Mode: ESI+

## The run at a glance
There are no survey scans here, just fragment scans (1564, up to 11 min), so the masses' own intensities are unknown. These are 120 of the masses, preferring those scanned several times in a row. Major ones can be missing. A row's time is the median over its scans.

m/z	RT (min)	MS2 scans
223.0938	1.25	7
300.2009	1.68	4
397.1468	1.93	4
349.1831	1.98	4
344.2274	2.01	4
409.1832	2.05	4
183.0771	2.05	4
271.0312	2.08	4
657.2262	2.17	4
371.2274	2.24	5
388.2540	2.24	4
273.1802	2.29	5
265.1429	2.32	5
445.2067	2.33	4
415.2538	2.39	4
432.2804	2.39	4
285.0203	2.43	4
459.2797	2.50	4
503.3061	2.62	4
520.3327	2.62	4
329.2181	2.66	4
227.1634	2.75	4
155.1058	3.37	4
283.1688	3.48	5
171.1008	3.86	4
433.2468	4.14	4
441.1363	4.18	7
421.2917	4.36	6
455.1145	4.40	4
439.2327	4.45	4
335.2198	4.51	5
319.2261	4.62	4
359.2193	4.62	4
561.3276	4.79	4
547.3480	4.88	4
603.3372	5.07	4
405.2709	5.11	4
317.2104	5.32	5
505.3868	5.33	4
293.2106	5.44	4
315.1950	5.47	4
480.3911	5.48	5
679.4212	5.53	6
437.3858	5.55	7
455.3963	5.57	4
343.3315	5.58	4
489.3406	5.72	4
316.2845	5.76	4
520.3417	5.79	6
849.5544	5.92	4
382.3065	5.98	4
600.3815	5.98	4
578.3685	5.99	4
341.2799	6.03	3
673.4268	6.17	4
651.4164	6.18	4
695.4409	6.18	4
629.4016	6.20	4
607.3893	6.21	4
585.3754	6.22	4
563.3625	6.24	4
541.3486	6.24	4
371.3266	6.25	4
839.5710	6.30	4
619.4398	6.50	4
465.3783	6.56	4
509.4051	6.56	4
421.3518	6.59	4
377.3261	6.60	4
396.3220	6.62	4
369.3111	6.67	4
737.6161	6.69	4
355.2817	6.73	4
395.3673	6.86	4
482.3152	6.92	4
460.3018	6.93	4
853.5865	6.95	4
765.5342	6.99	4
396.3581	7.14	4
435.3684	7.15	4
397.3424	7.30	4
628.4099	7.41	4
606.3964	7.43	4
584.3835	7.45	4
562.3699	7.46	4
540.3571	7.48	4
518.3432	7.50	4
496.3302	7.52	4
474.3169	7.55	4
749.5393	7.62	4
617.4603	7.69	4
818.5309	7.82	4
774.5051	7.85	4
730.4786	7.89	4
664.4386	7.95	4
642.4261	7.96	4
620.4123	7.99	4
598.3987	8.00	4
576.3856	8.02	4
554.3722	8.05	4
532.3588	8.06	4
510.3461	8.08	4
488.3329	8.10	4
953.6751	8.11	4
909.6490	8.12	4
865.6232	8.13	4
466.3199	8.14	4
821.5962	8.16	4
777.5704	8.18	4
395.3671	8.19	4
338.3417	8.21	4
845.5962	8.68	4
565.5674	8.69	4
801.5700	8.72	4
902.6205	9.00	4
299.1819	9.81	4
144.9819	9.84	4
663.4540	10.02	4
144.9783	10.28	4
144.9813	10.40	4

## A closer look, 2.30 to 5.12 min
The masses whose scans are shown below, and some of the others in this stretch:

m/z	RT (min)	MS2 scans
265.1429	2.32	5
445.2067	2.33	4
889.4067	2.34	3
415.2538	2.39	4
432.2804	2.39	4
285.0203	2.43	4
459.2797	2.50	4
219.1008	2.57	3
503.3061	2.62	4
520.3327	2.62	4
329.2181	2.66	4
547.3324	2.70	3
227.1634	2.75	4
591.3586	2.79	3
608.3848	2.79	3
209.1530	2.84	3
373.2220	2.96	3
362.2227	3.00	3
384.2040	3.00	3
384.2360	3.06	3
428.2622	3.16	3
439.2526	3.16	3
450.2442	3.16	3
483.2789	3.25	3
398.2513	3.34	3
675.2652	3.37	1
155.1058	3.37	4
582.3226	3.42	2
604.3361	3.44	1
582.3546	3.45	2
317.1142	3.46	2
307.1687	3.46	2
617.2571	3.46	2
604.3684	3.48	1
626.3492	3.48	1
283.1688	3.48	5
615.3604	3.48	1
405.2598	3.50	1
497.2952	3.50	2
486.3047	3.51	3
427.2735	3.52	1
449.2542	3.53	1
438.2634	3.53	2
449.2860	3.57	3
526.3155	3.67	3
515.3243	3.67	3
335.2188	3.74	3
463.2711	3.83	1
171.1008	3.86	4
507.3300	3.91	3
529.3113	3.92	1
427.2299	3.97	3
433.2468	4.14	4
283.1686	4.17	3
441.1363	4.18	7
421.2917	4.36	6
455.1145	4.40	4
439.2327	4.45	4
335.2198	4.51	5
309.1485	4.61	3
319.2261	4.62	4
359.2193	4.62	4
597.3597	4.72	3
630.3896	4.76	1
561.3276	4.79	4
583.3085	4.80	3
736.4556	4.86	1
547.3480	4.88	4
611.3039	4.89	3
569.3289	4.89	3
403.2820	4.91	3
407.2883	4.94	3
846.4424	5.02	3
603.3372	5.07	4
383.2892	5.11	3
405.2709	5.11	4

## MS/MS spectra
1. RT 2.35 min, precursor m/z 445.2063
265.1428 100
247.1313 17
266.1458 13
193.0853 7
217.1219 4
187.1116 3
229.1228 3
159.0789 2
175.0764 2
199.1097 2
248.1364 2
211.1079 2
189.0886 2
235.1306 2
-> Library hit: CC(C=CC1(O)C2(C)COC1(C)CC(OC1OC(CO)C(O)C(O)C1O)C2)=CC(=O)O; C21H32O10; [M+H]+. Regioisomers cannot be ruled out by MS2.
Assigned peaks:
- 187.1116 = C13H15O+
- 193.0853 = C11H13O3+
- 217.1219 = C14H17O2+
- 229.1228 = C15H17O2+
- 247.1313 = C15H19O3+ loss of C6H14O7
- 265.1428 = C15H21O4+ loss of C6H12O6

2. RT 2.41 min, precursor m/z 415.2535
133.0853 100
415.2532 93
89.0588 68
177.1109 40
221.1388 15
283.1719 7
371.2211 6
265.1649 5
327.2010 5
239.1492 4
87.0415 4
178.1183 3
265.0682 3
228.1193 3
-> Putatively Nonaethylene glycol (C18H38O10, [M+H]+): O(CCO)CCOCCOCCOCCOCCOCCOCCOCCO. Belongs to Organic oxygen compounds / Organooxygen compounds.
Assigned peaks:
- 89.0588 = C4H9O2+ from *CCOCCO
- 133.0853 = C6H13O3+ from *CCOCCOCCO
- 221.1388 = C10H21O5+ from *CCOCCOCCOCCOCCO
- 239.1492 = C10H23O6+ from *OCCOCCOCCOCCOCCO
- 265.1649 = C12H25O6+ from *CCOCCOCCOCCOCCOCCO
- 327.2010 = C14H31O8+ from *OCCOCCOCCOCCOCCOCCOCCO
- 415.2532 = precursor

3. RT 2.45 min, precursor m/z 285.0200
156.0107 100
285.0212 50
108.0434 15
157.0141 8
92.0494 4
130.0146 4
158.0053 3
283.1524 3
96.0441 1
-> [M+H]+ of C10H9ClN4O2S: Sulfachloropyridazine, Nc1ccc(S(=O)(=O)Nc2ccc(Cl)nn2)cc1. (p = 0.91). Likely class: Benzene and substituted derivatives.
Candidates for C10H9ClN4O2S [M+H]+, with the chance of each:
- Sulfachloropyridazine, Nc1ccc(S(=O)(=O)Nc2ccc(Cl)nn2)cc1, p=91%
- Sulfaclozine, Nc1ccc(S(=O)(=O)Nc2cncc(Cl)n2)cc1, p=4%
- none of these, p=5%
Assigned peaks:
- 92.0494 = C6H6N+ from *c1ccc(N)cc1
- 108.0434 = C6H6NO+ loss of C4H4ClN3OS
- 156.0107 = C6H6NO2S+ from *S(=O)(=O)c1ccc(N)cc1
- 285.0212 = precursor

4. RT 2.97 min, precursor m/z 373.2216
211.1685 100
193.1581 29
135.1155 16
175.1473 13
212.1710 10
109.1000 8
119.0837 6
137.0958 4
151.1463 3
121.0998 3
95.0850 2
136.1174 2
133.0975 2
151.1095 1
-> Ion formula C19H33O7+; adduct and structure open. (p = 1.00). Likely class: Fatty Acyls.
Assigned peaks:
- 137.0958 = C9H13O+
- 175.1473 = C13H19+ loss of C6H14O7
- 193.1581 = C13H21O+ loss of C6H12O6
- 211.1685 = C13H23O2+ loss of C6H10O5

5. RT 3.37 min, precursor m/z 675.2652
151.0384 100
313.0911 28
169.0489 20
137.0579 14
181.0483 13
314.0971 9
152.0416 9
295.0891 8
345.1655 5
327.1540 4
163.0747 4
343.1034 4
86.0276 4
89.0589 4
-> Ion C34H43O14+, likely [M+H]+ of C34H42O14; structure open. (p = 0.94). Likely class: Lignan glycosides.
Candidates for C34H42O14 [M+H]+, with the chance of each:
- COc1cc(CC(CO)C(CO)Cc2ccc(OC3OC(COC(=O)c4ccc(O)c(OC)c4)C(O)C(O)C3O)c(OC)c2)ccc1O, p=44%
- none of these, p=56%
Assigned peaks:
- 151.0384 = C8H7O3+
- 163.0747 = C10H11O2+
- 169.0489 = C8H9O4+
- 181.0483 = C9H9O4+
- 313.0911 = C14H17O8+

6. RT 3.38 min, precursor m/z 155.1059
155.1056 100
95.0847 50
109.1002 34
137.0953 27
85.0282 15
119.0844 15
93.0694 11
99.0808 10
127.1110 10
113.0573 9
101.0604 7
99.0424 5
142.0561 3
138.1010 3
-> Ion C9H15O2+, likely [M+H]+ of C9H14O2; structure open. (p = 0.90).
Candidates for C9H14O2 [M+H]+, with the chance of each:
- 5-pent-1-enyloxolan-2-one, CCCC=CC1CCC(=O)O1, p=14%
- 5-(3-methylbut-1-enyl)oxolan-2-one, CC(C)C=CC1CCC(=O)O1, p=4%
- none of these, p=82%
Assigned peaks:
- 85.0282 = C4H5O2+ loss of C5H10
- 93.0694 = C7H9+ loss of C2H6O2
- 95.0847 = C7H11+ loss of C2H4O2
- 99.0808 = C6H11O+ loss of C3H4O
- 101.0604 = C5H9O2+ loss of C4H6
- 109.1002 = C8H13+ loss of CH2O2
- 119.0844 = C9H11+ loss of 2 H2O
- 127.1110 = C8H15O+ loss of CO
- 137.0953 = C9H13O+ loss of H2O
- 155.1056 = precursor

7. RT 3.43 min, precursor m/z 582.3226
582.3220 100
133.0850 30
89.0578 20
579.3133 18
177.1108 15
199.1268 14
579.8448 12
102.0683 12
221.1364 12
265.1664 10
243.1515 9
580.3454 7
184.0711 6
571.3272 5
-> Tentative composition C28H49NNaO10+. This ion alone may not settle the call.

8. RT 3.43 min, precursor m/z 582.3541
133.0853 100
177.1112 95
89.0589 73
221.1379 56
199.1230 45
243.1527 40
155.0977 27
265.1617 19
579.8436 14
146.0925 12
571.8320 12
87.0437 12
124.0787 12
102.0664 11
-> Fragments with one fitting formula: 89.0589 C4H9O2+, 87.0437 C4H7O2+. Often a marker: 89.0589 (polyethylene glycol unit); isomers are possible. Formula: undetermined. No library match.

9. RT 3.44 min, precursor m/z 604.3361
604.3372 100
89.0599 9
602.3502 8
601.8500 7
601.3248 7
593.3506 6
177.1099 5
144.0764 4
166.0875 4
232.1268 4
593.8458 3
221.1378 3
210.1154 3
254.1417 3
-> Fragments with one fitting formula: 144.0764 C5H10N3O2+, 89.0599 C4H9O2+. Often a marker: 89.0599 (polyethylene glycol unit); isomers are possible. Formula: undetermined. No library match.

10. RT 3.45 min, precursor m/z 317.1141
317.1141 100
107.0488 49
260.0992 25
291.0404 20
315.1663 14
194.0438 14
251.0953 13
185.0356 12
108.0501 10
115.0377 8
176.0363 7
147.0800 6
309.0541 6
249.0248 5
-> Tentative composition C19H18NaO3+. This ion alone may not settle the call.

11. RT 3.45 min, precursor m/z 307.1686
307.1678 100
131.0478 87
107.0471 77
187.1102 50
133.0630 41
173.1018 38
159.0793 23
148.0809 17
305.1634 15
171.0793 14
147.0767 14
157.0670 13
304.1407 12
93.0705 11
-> Tentative composition C21H23O2+. May be an in-source fragment.

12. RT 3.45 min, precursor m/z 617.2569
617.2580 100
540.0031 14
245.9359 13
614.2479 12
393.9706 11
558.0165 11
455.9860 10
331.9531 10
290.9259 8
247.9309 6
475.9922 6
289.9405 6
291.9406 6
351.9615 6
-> Tentative composition C30H42NaO12+. This scan alone may not settle the call.

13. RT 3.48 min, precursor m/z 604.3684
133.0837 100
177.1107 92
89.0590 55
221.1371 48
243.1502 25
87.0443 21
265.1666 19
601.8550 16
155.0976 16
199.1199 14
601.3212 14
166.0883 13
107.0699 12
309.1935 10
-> Ion formula C30H54NO11+; adduct and structure open. This scan alone may not settle the call.

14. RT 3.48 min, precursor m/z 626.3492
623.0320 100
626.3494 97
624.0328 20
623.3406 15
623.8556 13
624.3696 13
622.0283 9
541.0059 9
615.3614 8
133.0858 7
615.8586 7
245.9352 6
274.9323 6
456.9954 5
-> Tentative composition C30H53NNaO11+. This ion alone may not settle the call. Some main peaks are unassigned, so the spectrum may be mixed.

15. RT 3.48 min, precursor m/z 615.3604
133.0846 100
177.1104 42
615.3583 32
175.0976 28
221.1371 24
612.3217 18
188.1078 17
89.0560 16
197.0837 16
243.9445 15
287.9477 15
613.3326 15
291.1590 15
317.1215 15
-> Formula: undetermined. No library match.

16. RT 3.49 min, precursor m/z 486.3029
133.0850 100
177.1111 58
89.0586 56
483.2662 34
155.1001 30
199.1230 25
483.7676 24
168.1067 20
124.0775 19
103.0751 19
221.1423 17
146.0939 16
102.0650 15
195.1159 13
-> Fragments with one fitting formula: 103.0751 C5H11O2+. Formula: undetermined. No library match.

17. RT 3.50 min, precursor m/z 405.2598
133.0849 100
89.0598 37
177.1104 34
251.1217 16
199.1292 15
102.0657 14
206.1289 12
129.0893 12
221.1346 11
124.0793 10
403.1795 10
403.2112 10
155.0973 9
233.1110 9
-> Tentative composition C22H38NaO5+. This scan alone may not settle the call. (p = 0.83).
Assigned peaks:
- 199.1292 = C9H20NaO3+
- 206.1289 = C13H18O2+•

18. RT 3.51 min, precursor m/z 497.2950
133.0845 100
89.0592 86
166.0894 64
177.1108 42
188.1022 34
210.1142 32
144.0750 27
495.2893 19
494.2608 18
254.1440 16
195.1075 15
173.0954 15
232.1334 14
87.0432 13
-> Tentative composition C23H45O11+. This scan alone may not settle the call.

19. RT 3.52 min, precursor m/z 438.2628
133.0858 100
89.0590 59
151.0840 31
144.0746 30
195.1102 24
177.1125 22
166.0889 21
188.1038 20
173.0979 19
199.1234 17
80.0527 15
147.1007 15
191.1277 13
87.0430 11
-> Fragments with one fitting formula: 133.0858 C6H13O3+, 89.0590 C4H9O2+. Often a marker: 133.0858 (polyethylene glycol unit), 89.0590 (polyethylene glycol unit); isomers are possible. Tentative formulas, best first: C19H40N3O6S+, score 0.29. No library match.

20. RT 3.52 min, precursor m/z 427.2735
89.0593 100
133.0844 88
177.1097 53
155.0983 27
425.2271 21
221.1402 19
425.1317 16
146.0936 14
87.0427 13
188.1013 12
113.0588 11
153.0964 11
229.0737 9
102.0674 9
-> Tentative composition C20H43O7S+. This scan alone may not settle the call.

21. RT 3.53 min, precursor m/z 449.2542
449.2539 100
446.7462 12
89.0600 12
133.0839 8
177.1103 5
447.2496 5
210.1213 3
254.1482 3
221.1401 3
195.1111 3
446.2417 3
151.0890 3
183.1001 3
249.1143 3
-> Tentative composition C20H42NaO7S+. This ion alone may not settle the call.

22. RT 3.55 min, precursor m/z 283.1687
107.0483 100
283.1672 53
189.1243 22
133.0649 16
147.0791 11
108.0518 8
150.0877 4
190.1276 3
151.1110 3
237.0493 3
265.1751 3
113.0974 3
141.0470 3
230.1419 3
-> Ion formula C19H23O2+; adduct and structure open. This scan alone may not settle the call. (p = 0.93).
Assigned peaks:
- 107.0483 = C7H7O+ loss of C12H16O
- 133.0649 = C9H9O+ loss of C10H14O
- 283.1672 = precursor

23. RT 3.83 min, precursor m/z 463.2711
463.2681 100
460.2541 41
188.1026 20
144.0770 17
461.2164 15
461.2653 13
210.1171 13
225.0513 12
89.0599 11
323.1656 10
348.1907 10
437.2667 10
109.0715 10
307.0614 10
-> Tentative composition C21H44NaO7S+. This ion alone may not settle the call.

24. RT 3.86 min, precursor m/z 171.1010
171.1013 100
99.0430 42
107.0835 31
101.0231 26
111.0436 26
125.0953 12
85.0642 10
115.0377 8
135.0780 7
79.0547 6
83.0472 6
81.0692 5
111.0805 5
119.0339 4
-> Ion C9H15O3+, likely [M+H]+ of C9H14O3; structure open. (p = 0.95).
Assigned peaks:
- 79.0547 = C6H7+ loss of C3H8O3
- 81.0692 = C6H9+ loss of C3H6O3
- 85.0642 = C5H9O+ loss of C4H6O2
- 99.0430 = C5H7O2+ loss of C4H8O
- 101.0231 = C4H5O3+ loss of C5H10
- 111.0436 = C6H7O2+ loss of C3H8O
- 111.0805 = C7H11O+ loss of C2H4O2
- 125.0953 = C8H13O+ loss of CH2O2
- 171.1013 = precursor

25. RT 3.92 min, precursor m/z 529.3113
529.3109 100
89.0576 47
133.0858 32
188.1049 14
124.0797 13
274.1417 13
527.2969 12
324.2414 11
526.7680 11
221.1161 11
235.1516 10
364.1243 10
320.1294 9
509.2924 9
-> Tentative composition C29H46NaO7+. This ion alone may not settle the call.

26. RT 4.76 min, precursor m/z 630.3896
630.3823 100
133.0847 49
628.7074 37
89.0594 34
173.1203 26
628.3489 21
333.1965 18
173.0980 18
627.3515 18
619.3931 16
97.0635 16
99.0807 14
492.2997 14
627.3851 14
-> Fragments with one fitting formula: 99.0807 C6H11O+, 89.0594 C4H9O2+. Often a marker: 89.0594 (polyethylene glycol unit); isomers are possible. Formula: undetermined. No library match.

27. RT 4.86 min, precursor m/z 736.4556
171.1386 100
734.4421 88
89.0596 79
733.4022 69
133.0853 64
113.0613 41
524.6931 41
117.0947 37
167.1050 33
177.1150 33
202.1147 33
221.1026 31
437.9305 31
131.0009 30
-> Fragments with one fitting formula: 89.0596 C4H9O2+. Often a marker: 89.0596 (polyethylene glycol unit); isomers are possible. Formula: undetermined. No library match.

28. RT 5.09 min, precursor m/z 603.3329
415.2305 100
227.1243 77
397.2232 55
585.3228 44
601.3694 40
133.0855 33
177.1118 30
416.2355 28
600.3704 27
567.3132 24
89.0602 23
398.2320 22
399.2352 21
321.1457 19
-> Neutral losses: H2O to 585.3228. Fragments with one fitting formula: 133.0855 C6H13O3+, 89.0602 C4H9O2+. Often a marker: 133.0855 (polyethylene glycol unit), 89.0602 (polyethylene glycol unit); isomers are possible. Formula: undetermined. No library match.

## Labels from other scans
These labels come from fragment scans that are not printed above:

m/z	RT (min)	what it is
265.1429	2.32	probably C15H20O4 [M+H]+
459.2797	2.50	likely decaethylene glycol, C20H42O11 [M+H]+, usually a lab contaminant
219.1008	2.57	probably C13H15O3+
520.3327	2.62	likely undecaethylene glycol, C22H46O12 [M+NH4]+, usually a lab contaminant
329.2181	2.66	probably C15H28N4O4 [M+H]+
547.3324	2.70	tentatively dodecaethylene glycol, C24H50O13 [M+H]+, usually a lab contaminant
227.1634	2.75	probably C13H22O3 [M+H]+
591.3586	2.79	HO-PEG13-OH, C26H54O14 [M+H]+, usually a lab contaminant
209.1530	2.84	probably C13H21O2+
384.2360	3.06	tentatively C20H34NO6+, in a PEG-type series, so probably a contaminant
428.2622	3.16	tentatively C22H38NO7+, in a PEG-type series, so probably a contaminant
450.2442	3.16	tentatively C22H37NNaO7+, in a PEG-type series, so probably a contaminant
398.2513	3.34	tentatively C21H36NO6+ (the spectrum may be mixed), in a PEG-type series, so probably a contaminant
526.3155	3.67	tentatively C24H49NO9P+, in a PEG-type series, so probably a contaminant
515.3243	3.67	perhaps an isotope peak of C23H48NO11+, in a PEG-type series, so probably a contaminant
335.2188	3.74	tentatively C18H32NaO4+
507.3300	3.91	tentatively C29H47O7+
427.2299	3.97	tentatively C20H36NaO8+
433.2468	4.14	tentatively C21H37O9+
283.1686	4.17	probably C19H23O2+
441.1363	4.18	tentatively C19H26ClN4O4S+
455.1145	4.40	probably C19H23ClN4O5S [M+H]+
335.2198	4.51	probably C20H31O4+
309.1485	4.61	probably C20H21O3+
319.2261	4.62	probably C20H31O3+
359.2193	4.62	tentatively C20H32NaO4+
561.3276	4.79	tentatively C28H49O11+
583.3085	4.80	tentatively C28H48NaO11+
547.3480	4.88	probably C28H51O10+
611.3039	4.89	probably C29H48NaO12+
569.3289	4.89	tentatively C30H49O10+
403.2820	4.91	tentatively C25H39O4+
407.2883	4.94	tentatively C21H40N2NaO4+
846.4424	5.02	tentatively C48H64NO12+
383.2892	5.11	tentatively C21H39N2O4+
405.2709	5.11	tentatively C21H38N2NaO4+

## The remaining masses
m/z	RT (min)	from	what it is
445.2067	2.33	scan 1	putatively CC(C=CC1(O)C2(C)COC1(C)CC(OC1OC(CO)C(O)C(O)C1O)C2)=CC(=O)O or an isomer, C21H32O10 [M+H]+
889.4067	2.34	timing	probably [2M+H]+ of the molecule that gives 445.2067 (C21H32O10)
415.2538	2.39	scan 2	putatively Nonaethylene glycol, C18H38O10 [M+H]+, usually a lab contaminant
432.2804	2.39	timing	probably [M+NH4]+ of the molecule that gives 415.2538 (putatively Nonaethylene glycol), usually a lab contaminant
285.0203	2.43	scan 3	Sulfachloropyridazine, C10H9ClN4O2S [M+H]+, often an added standard
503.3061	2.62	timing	probably [M+H]+ of the molecule that gives 520.3327 (likely undecaethylene glycol), usually a lab contaminant
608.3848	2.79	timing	probably [M+NH4]+ of the molecule that gives 591.3586 (HO-PEG13-OH), usually a lab contaminant
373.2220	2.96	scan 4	C19H33O7+
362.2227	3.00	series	likely an ethoxylated polymer, one of a series 44.026 Da apart in neutral mass
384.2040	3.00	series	likely an ethoxylated polymer, one of a series 44.026 Da apart in neutral mass
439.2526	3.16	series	likely an ethoxylated polymer, one of a series 44.026 Da apart in neutral mass
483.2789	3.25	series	likely an ethoxylated polymer, one of a series 44.026 Da apart in neutral mass
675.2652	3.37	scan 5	probably C34H42O14 [M+H]+
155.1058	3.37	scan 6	probably C9H14O2 [M+H]+
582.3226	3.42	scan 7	tentatively C28H49NNaO10+, in a PEG-type series, so probably a contaminant
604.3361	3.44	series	likely an ethoxylated polymer, one of a series 44.026 Da apart in neutral mass
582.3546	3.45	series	likely an ethoxylated polymer, one of a series 44.026 Da apart in neutral mass
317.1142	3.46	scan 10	tentatively C19H18NaO3+
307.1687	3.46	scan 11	tentatively C21H23O2+
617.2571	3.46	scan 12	tentatively C30H42NaO12+
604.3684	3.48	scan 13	probably C30H54NO11+, in a PEG-type series, so probably a contaminant
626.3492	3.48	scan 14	tentatively C30H53NNaO11+ (the spectrum may be mixed), in a PEG-type series, so probably a contaminant
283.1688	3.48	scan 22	probably C19H23O2+
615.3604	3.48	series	likely an ethoxylated polymer, one of a series 44.026 Da apart in neutral mass
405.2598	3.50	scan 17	tentatively C22H38NaO5+, in a PEG-type series, so probably a contaminant
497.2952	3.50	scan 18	tentatively C23H45O11+
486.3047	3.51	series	likely an ethoxylated polymer, one of a series 44.026 Da apart in neutral mass
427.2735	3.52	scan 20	tentatively C20H43O7S+
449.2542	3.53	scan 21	tentatively C20H42NaO7S+
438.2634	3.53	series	likely an ethoxylated polymer, one of a series 44.026 Da apart in neutral mass
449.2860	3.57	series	likely an ethoxylated polymer, one of a series 44.026 Da apart in neutral mass
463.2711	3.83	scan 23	tentatively C21H44NaO7S+
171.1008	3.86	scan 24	probably C9H14O3 [M+H]+
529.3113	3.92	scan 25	tentatively C29H46NaO7+
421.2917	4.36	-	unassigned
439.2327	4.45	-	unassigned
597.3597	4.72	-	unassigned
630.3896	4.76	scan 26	unassigned
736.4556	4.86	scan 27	unassigned
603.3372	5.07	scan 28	unassigned

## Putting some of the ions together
- At 2.33 min, 2 masses probably come from one molecule, putatively CC(C=CC1(O)C2(C)COC1(C)CC(OC1OC(CO)C(O)C(O)C1O)C2)=CC(=O)O or an isomer (C21H32O10): 445.2067 [M+H]+ and 889.4067 [2M+H]+.
- At 2.39 min, 2 masses probably come from one molecule, putatively Nonaethylene glycol (C18H38O10), usually a lab contaminant: 415.2538 [M+H]+ and 432.2804 [M+NH4]+.
- At 2.62 min, 2 masses probably come from one molecule, likely undecaethylene glycol (C22H46O12), usually a lab contaminant: 520.3327 [M+NH4]+ and 503.3061 [M+H]+.
- At 2.79 min, 2 masses probably come from one molecule, HO-PEG13-OH (C26H54O14), usually a lab contaminant: 591.3586 [M+H]+ and 608.3848 [M+NH4]+.